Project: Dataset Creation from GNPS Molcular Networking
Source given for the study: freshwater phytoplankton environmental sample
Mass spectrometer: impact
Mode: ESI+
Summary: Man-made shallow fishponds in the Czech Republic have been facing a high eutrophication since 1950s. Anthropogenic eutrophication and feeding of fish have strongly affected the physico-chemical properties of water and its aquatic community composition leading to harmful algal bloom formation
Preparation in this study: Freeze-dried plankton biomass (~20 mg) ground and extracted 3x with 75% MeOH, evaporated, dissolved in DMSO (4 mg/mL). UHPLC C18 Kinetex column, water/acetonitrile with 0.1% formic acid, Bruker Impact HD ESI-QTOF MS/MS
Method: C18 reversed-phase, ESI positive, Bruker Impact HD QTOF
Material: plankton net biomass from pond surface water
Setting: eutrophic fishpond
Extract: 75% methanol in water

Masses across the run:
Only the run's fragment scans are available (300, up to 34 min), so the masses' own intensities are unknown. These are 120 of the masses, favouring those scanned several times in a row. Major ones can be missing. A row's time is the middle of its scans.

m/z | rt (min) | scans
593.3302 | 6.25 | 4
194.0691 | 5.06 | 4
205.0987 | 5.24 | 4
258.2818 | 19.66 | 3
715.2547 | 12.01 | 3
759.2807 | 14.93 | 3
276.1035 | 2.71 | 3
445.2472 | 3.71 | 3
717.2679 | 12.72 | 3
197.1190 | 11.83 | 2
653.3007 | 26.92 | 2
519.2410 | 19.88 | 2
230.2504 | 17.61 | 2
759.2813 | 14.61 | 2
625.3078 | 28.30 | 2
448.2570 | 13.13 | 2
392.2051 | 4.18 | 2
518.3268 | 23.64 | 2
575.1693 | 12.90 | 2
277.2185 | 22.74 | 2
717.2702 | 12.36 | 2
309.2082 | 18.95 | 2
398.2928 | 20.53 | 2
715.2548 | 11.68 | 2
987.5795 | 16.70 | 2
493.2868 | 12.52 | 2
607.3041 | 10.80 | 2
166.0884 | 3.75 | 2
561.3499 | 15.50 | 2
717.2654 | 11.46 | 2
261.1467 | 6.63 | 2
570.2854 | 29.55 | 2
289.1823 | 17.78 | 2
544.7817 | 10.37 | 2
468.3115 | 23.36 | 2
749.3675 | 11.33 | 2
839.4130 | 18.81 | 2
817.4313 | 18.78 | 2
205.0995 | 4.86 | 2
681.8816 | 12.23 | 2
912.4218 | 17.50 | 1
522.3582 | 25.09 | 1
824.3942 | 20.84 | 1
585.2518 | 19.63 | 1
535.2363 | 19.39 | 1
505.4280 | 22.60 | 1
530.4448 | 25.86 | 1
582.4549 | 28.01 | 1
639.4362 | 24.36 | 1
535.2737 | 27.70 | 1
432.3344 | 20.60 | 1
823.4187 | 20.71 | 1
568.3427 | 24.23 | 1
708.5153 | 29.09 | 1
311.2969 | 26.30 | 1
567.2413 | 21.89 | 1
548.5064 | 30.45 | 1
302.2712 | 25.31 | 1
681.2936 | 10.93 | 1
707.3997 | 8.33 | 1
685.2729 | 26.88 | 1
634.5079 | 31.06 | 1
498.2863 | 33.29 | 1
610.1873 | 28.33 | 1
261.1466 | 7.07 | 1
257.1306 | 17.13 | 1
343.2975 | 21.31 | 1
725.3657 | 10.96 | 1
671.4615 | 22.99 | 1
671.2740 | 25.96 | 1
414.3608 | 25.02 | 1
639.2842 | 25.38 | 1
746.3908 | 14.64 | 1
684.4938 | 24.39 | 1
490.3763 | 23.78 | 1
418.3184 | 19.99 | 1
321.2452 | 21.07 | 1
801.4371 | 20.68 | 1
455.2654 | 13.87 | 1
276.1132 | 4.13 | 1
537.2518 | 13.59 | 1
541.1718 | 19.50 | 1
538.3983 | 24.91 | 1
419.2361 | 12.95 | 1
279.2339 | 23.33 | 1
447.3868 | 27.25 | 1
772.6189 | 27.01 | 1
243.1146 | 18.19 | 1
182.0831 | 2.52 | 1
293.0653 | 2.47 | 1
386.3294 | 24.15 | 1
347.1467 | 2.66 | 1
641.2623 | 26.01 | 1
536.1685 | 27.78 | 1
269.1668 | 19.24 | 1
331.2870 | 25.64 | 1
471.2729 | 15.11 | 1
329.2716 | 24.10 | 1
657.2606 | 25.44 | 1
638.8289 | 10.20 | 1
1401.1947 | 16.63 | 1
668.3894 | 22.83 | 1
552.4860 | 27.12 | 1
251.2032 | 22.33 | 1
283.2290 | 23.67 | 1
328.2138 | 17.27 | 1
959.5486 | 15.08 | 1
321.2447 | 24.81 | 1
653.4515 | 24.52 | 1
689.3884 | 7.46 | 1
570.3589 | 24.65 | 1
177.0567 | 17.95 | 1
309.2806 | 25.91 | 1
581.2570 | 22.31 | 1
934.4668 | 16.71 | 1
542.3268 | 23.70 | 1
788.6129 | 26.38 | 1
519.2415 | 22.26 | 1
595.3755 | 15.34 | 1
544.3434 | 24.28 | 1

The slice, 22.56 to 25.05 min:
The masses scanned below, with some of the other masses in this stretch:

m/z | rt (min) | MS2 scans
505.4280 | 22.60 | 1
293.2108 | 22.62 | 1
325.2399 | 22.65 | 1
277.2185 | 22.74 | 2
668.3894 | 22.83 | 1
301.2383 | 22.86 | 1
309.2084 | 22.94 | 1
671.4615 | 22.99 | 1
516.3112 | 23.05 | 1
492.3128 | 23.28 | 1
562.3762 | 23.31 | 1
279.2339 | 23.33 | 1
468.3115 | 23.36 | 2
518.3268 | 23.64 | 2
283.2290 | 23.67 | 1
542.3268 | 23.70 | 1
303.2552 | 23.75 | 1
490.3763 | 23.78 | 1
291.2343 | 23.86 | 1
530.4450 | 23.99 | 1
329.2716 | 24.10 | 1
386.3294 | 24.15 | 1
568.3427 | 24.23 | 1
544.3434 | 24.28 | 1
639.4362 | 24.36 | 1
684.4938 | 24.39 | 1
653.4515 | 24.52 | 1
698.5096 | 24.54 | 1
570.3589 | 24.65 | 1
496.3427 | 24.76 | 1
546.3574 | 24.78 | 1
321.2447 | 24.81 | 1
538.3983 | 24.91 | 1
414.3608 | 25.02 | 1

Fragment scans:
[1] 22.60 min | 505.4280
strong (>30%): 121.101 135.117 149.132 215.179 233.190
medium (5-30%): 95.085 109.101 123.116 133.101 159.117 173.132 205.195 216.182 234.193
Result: Peaks explained: 233.190 C16H25O+, 215.179 C16H23+, 135.117 C10H15+, 121.101 C9H13+. Best ion formula, uncertain: C32H57O4+. (p = 0.85)

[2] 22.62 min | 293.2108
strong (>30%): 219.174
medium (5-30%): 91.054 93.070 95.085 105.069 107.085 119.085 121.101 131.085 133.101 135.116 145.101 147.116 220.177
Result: Assigned ions: 219.174 C15H23O+, 133.101 C10H13+, 119.085 C9H11+, 107.085 C8H11+, 105.069 C8H9+, 93.070 C7H9+. Ion formula C18H29O3+; adduct and structure open. (p = 1.00)

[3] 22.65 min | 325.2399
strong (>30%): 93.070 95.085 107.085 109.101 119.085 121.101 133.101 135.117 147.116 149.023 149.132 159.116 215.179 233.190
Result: Assigned ions: 233.190 C16H25O+, 215.179 C16H23+, 149.132 C11H17+, 135.117 C10H15+, 133.101 C10H13+, 121.101 C9H13+. Likely the lipid MG 16:3 (C19H32O4, [M+H]+). (p = 0.85)

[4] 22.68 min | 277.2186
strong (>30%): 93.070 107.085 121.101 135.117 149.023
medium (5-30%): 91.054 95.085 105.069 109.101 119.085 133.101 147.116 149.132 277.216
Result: Fragment formulas: 135.117 C10H15+, 121.101 C9H13+, 93.070 C7H9+. Ion formula C18H29O2+; adduct and structure open. (p = 1.00) Class: Fatty Acyls.

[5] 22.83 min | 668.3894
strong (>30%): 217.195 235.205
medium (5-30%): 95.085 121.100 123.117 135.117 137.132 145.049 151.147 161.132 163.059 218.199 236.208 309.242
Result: Assigned product ions: 235.205 C16H27O+, 217.195 C16H25+. Best ion formula, uncertain: C31H58NO14+.

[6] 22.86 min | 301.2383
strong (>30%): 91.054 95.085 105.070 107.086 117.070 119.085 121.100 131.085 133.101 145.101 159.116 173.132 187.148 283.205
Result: Ranked ion formulas (unconfirmed): C17H33O4+ 0.35. Small ions: 95.085 C7H11+, 91.054 C7H7+. Commonly read as 91.054 (benzyl or tropylium), though other structures fit.

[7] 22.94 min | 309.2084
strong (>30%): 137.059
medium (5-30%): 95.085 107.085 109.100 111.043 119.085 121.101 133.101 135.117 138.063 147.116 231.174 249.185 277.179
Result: Peaks explained: 277.179 C17H25O3+, 249.185 C16H25O2+, 231.174 C16H23O+, 137.059 C8H9O2+, 111.043 C6H7O2+, 107.085 C8H11+. Ion C18H29O4+, likely [M+H]+ of C18H28O4; structure open. (p = 0.76)

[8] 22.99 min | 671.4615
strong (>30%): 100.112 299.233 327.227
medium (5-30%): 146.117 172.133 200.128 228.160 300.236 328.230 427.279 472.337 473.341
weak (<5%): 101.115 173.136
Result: Assigned ions: 327.227 C17H31N2O4+, 299.233 C16H31N2O3+. Best ion formula, uncertain: C34H63N4O9+. (p = 0.59)

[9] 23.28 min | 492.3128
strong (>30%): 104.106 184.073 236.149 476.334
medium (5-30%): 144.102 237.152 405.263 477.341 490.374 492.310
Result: Fragments: 184.073 C5H15NO4P+, 144.102 C7H14NO2+, 104.106 C5H14NO+. [M+H]+ of LPC 16:2, C24H46NO7P (rule-based lipid annotation). The chain is known only by its carbons and double bonds.

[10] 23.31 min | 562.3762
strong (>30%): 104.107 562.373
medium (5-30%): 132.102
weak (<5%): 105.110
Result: Assigned ions: 132.102 C6H14NO2+, 104.107 C5H14NO+. Likely LDGCC 22:6, CCC=CCC=CCC=CCC=CCC=CCC=CCCC(=O)OCC(O)COC(OCC[N+](C)(C)C)C(=O)[O-] or a close isomer (C32H51NO7, [M+H]+). (p = 0.80)

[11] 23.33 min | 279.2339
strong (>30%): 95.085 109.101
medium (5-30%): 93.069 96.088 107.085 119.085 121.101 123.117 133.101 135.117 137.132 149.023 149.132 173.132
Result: Fragments: 123.117 C9H15+, 121.101 C9H13+, 109.101 C8H13+, 95.085 C7H11+. [M+H]+ of C18H30O2. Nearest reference: FA 18:3; the fit is partial. Double-bond position and branching are not determined. Belongs to fatty acid.

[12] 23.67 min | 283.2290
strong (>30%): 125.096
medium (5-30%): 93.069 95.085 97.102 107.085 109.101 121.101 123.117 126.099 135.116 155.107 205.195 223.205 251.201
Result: Assigned product ions: 135.116 C10H15+, 125.096 C8H13O+, 121.101 C9H13+, 109.101 C8H13+. A weak lead: FA 16:2;O methyl ester, C17H30O3, [M+H]+. (p = 0.81)

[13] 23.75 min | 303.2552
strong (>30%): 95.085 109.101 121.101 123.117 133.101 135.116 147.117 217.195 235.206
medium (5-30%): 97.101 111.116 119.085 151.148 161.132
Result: Peaks explained: 235.206 C16H27O+, 217.195 C16H25+, 133.101 C10H13+, 123.117 C9H15+, 109.101 C8H13+, 95.085 C7H11+. Ion C17H35O4+, likely [M+H]+ of C17H34O4; structure open. (p = 0.95). Class: Fatty Acyls.
Possible structures for C17H34O4 [M+H]+ (probability): 0.28 methyl 10,16-dihydroxyhexadecanoate, COC(=O)CCCCCCCCC(O)CCCCCCO; 0.14 methyl 9,16-dihydroxyhexadecanoate, COC(=O)CCCCCCCC(O)CCCCCCCO; 0.04 methyl 7,16-dihydroxyhexadecanoate, COC(=O)CCCCCC(O)CCCCCCCCCO; 0.03 methyl 8,16-dihydroxyhexadecanoate, COC(=O)CCCCCCC(O)CCCCCCCCO; 0.51 not listed

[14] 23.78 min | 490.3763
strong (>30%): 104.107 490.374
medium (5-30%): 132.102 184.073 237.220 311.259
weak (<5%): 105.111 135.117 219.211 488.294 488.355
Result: Fragment formulas: 132.102 C6H14NO2+, 104.107 C5H14NO+. Likely LDGCC 16:0, CCCCCCCCCCCCCCCC(=O)OCC(O)COC(OCC[N+](C)(C)C)C(=O)[O-] or a close isomer (C26H51NO7, [M+H]+). (p = 0.80)

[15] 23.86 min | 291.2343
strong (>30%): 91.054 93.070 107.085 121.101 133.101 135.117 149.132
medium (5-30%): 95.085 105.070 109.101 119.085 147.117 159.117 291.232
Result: Peaks explained: 135.117 C10H15+, 121.101 C9H13+, 93.070 C7H9+. Ion formula C19H31O2+; adduct and structure open. (p = 1.00) Class: Fatty Acyls.

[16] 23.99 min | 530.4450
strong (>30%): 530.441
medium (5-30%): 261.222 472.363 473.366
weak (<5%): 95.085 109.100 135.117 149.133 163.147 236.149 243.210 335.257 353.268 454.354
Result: Fragments: 472.363 C26H50NO6+, 261.222 C18H29O+, 236.149 C10H22NO5+. [M+H]+ of LDGTS 20:0, C30H59NO6 (rule-based lipid annotation).

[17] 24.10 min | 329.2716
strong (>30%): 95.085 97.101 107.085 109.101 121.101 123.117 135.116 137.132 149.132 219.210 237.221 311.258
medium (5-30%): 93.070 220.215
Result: Ion C19H37O4+, likely [M+H]+ of C19H36O4; structure open. (p = 0.97) Class: Glycerolipids.

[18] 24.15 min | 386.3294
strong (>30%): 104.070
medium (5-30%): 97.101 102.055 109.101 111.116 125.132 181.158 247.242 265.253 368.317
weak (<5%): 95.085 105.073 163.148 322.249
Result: Peaks explained: 111.116 C8H15+, 104.070 C4H10NO2+, 102.055 C4H8NO2+, 97.101 C7H13+. Ion formula C22H44NO4+; adduct and structure open. (p = 1.00)

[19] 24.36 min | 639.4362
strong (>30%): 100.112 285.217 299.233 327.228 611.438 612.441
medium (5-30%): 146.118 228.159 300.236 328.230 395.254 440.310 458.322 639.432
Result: Fragment formulas: 611.438 C32H59N4O7+, 327.228 C17H31N2O4+, 100.112 C6H14N+. Ion C33H59N4O8+, likely [M+H]+ of C33H58N4O8; structure open. (p = 1.00). Class: Peptidomimetics.
Possible structures for C33H58N4O8 [M+H]+ (probability): 0.23 Sporidesmolide-I, CC(C)CC1N=C(O)C(C(C)C)N=C(O)C(C(C)C)OC(=O)C(CC(C)C)N(C)C(=O)C(C(C)C)N=C(O)C(C(C)C)OC1=O; 0.22 CC(C)CC1NC(=O)C(C(C)C)NC(=O)CC(C)COC(=O)C(CC(C)C)N(C)C(=O)C(C(C)C)NC(=O)C(C(C)C)OC1=O; 0.55 not listed

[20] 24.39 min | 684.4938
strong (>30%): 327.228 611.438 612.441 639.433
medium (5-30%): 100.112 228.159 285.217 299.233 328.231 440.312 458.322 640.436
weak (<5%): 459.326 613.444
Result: Precursor loses C2H7N to 639.433. Small ions: 100.112 C6H14N+.

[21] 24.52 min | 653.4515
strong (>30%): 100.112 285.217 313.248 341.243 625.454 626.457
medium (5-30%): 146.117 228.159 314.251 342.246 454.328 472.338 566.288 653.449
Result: Fragments: 625.454 C33H61N4O7+, 341.243 C18H33N2O4+, 313.248 C17H33N2O3+, 285.217 C15H29N2O3+, 228.159 C12H22NO3+, 100.112 C6H14N+. [M+H]+ of C34H60N4O8; a weak lead is Sporidesmolide II, CCC(C)C1N=C(O)C(C(C)C)OC(=O)C(CC(C)C)N(C)C(=O)C(C(C)C)N=C(O)C(C(C)C)OC(=O)C(CC(C)C)N=C1O or something close to it. (p = 0.52). Class: Peptidomimetics.
Possible structures for C34H60N4O8 [M+H]+ (probability): 0.41 Sporidesmolide II, CCC(C)C1N=C(O)C(C(C)C)OC(=O)C(CC(C)C)N(C)C(=O)C(C(C)C)N=C(O)C(C(C)C)OC(=O)C(CC(C)C)N=C1O; 0.10 CC(C)CC1NC(=O)C(C(C)C)NC(=O)C(C(C)C)OC(=O)C(CC(C)C)N(C)C(=O)C(C(C)C)NC(=O)C(CC(C)C)OC1=O; 0.49 not listed

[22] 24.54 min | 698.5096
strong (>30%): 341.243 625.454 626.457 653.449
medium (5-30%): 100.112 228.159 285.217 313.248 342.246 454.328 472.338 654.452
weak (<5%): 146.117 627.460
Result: Precursor loses C2H7N to 653.449. Small ions: 100.112 C6H14N+.

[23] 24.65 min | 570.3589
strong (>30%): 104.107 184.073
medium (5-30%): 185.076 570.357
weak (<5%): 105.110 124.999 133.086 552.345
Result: Assigned ions: 184.073 C5H15NO4P+, 104.107 C5H14NO+. lysophosphatidylcholine; LPC 22:5; C30H52NO7P; [M+H]+.

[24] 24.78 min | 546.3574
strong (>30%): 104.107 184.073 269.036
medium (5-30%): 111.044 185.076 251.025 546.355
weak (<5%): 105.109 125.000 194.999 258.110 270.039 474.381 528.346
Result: Fragments: 528.346 C28H51NO6P+, 184.073 C5H15NO4P+, 111.044 C6H7O2+, 104.107 C5H14NO+. Fragments are those of a lysophosphatidylcholine. Mass fits LPC 20:3, C28H52NO7P, as [M+H]+.

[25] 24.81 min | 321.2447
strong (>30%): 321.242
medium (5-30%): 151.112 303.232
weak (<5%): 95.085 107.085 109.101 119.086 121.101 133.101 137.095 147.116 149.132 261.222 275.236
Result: Assigned product ions: 303.232 C20H31O2+, 151.112 C10H15O+, 109.101 C8H13+. [M+H]+ of C20H32O3; best candidate, uncertain: 6-Oxocativic acid, CC1=CC(=O)C2C(C)(C)CCCC2(C)C1CCC(C)CC(=O)O. (p = 0.55).
Possible structures for C20H32O3 [M+H]+ (probability): 0.55 6-Oxocativic acid, CC1=CC(=O)C2C(C)(C)CCCC2(C)C1CCC(C)CC(=O)O; 0.15 12,15-Epoxy-13,14-dimethyloctadeca-12,14,16-trienoic acid, CC=Cc1oc(CCCCCCCCCCC(=O)O)c(C)c1C; 0.30 not listed

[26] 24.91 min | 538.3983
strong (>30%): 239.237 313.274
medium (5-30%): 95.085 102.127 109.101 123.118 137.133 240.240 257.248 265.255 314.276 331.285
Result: Small ions: 137.133 C10H17+, 123.118 C9H15+, 109.101 C8H13+, 102.127 C6H16N+, 95.085 C7H11+.

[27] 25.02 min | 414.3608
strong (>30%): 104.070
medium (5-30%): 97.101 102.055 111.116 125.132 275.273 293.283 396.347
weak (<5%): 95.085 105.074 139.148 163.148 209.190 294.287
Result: Fragments: 111.116 C8H15+, 104.070 C4H10NO2+, 97.101 C7H13+. Ion formula C24H48NO4+; adduct and structure open. (p = 1.00) Class: Carboxylic acids and derivatives.

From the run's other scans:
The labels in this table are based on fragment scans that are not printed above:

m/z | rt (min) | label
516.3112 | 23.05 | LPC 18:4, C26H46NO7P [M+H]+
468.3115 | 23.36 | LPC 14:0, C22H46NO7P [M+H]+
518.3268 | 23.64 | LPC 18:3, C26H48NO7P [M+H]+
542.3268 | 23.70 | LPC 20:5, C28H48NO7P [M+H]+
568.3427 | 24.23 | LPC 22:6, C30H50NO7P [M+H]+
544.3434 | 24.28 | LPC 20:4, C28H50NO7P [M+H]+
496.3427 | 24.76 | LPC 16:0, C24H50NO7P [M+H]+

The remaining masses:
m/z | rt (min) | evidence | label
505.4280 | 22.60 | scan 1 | tentatively C32H57O4+
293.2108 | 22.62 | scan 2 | C18H29O3+
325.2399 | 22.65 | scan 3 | likely MG 16:3, C19H32O4 [M+H]+
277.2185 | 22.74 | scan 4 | C18H29O2+
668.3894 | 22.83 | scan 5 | tentatively C31H58NO14+
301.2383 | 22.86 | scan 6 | no label
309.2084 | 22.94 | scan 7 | probably C18H28O4 [M+H]+
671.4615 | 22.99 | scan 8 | tentatively C34H63N4O9+
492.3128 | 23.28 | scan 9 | LPC 16:2, C24H46NO7P [M+H]+
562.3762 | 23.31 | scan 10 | likely LDGCC 22:6 or an isomer, C32H51NO7 [M+H]+
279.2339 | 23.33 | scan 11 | tentatively FA 18:3 or an isomer, C18H30O2 [M+H]+
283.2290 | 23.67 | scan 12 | tentatively FA 16:2;O methyl ester, C17H30O3 [M+H]+
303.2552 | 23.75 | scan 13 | probably C17H34O4 [M+H]+
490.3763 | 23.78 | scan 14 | likely LDGCC 16:0 or an isomer, C26H51NO7 [M+H]+
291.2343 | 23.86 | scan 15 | C19H31O2+
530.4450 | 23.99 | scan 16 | LDGTS 20:0, C30H59NO6 [M+H]+
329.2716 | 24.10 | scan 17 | probably C19H36O4 [M+H]+
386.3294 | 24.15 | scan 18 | C22H44NO4+
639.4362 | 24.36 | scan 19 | probably C33H58N4O8 [M+H]+
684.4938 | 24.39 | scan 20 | no label
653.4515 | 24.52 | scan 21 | tentatively Sporidesmolide II or an isomer, C34H60N4O8 [M+H]+
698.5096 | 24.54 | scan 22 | no label
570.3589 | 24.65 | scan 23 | LPC 22:5, C30H52NO7P [M+H]+
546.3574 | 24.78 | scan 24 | LPC 20:3, C28H52NO7P [M+H]+
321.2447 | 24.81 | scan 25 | tentatively 6-Oxocativic acid, C20H32O3 [M+H]+
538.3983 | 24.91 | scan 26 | no label
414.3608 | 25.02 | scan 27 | C24H48NO4+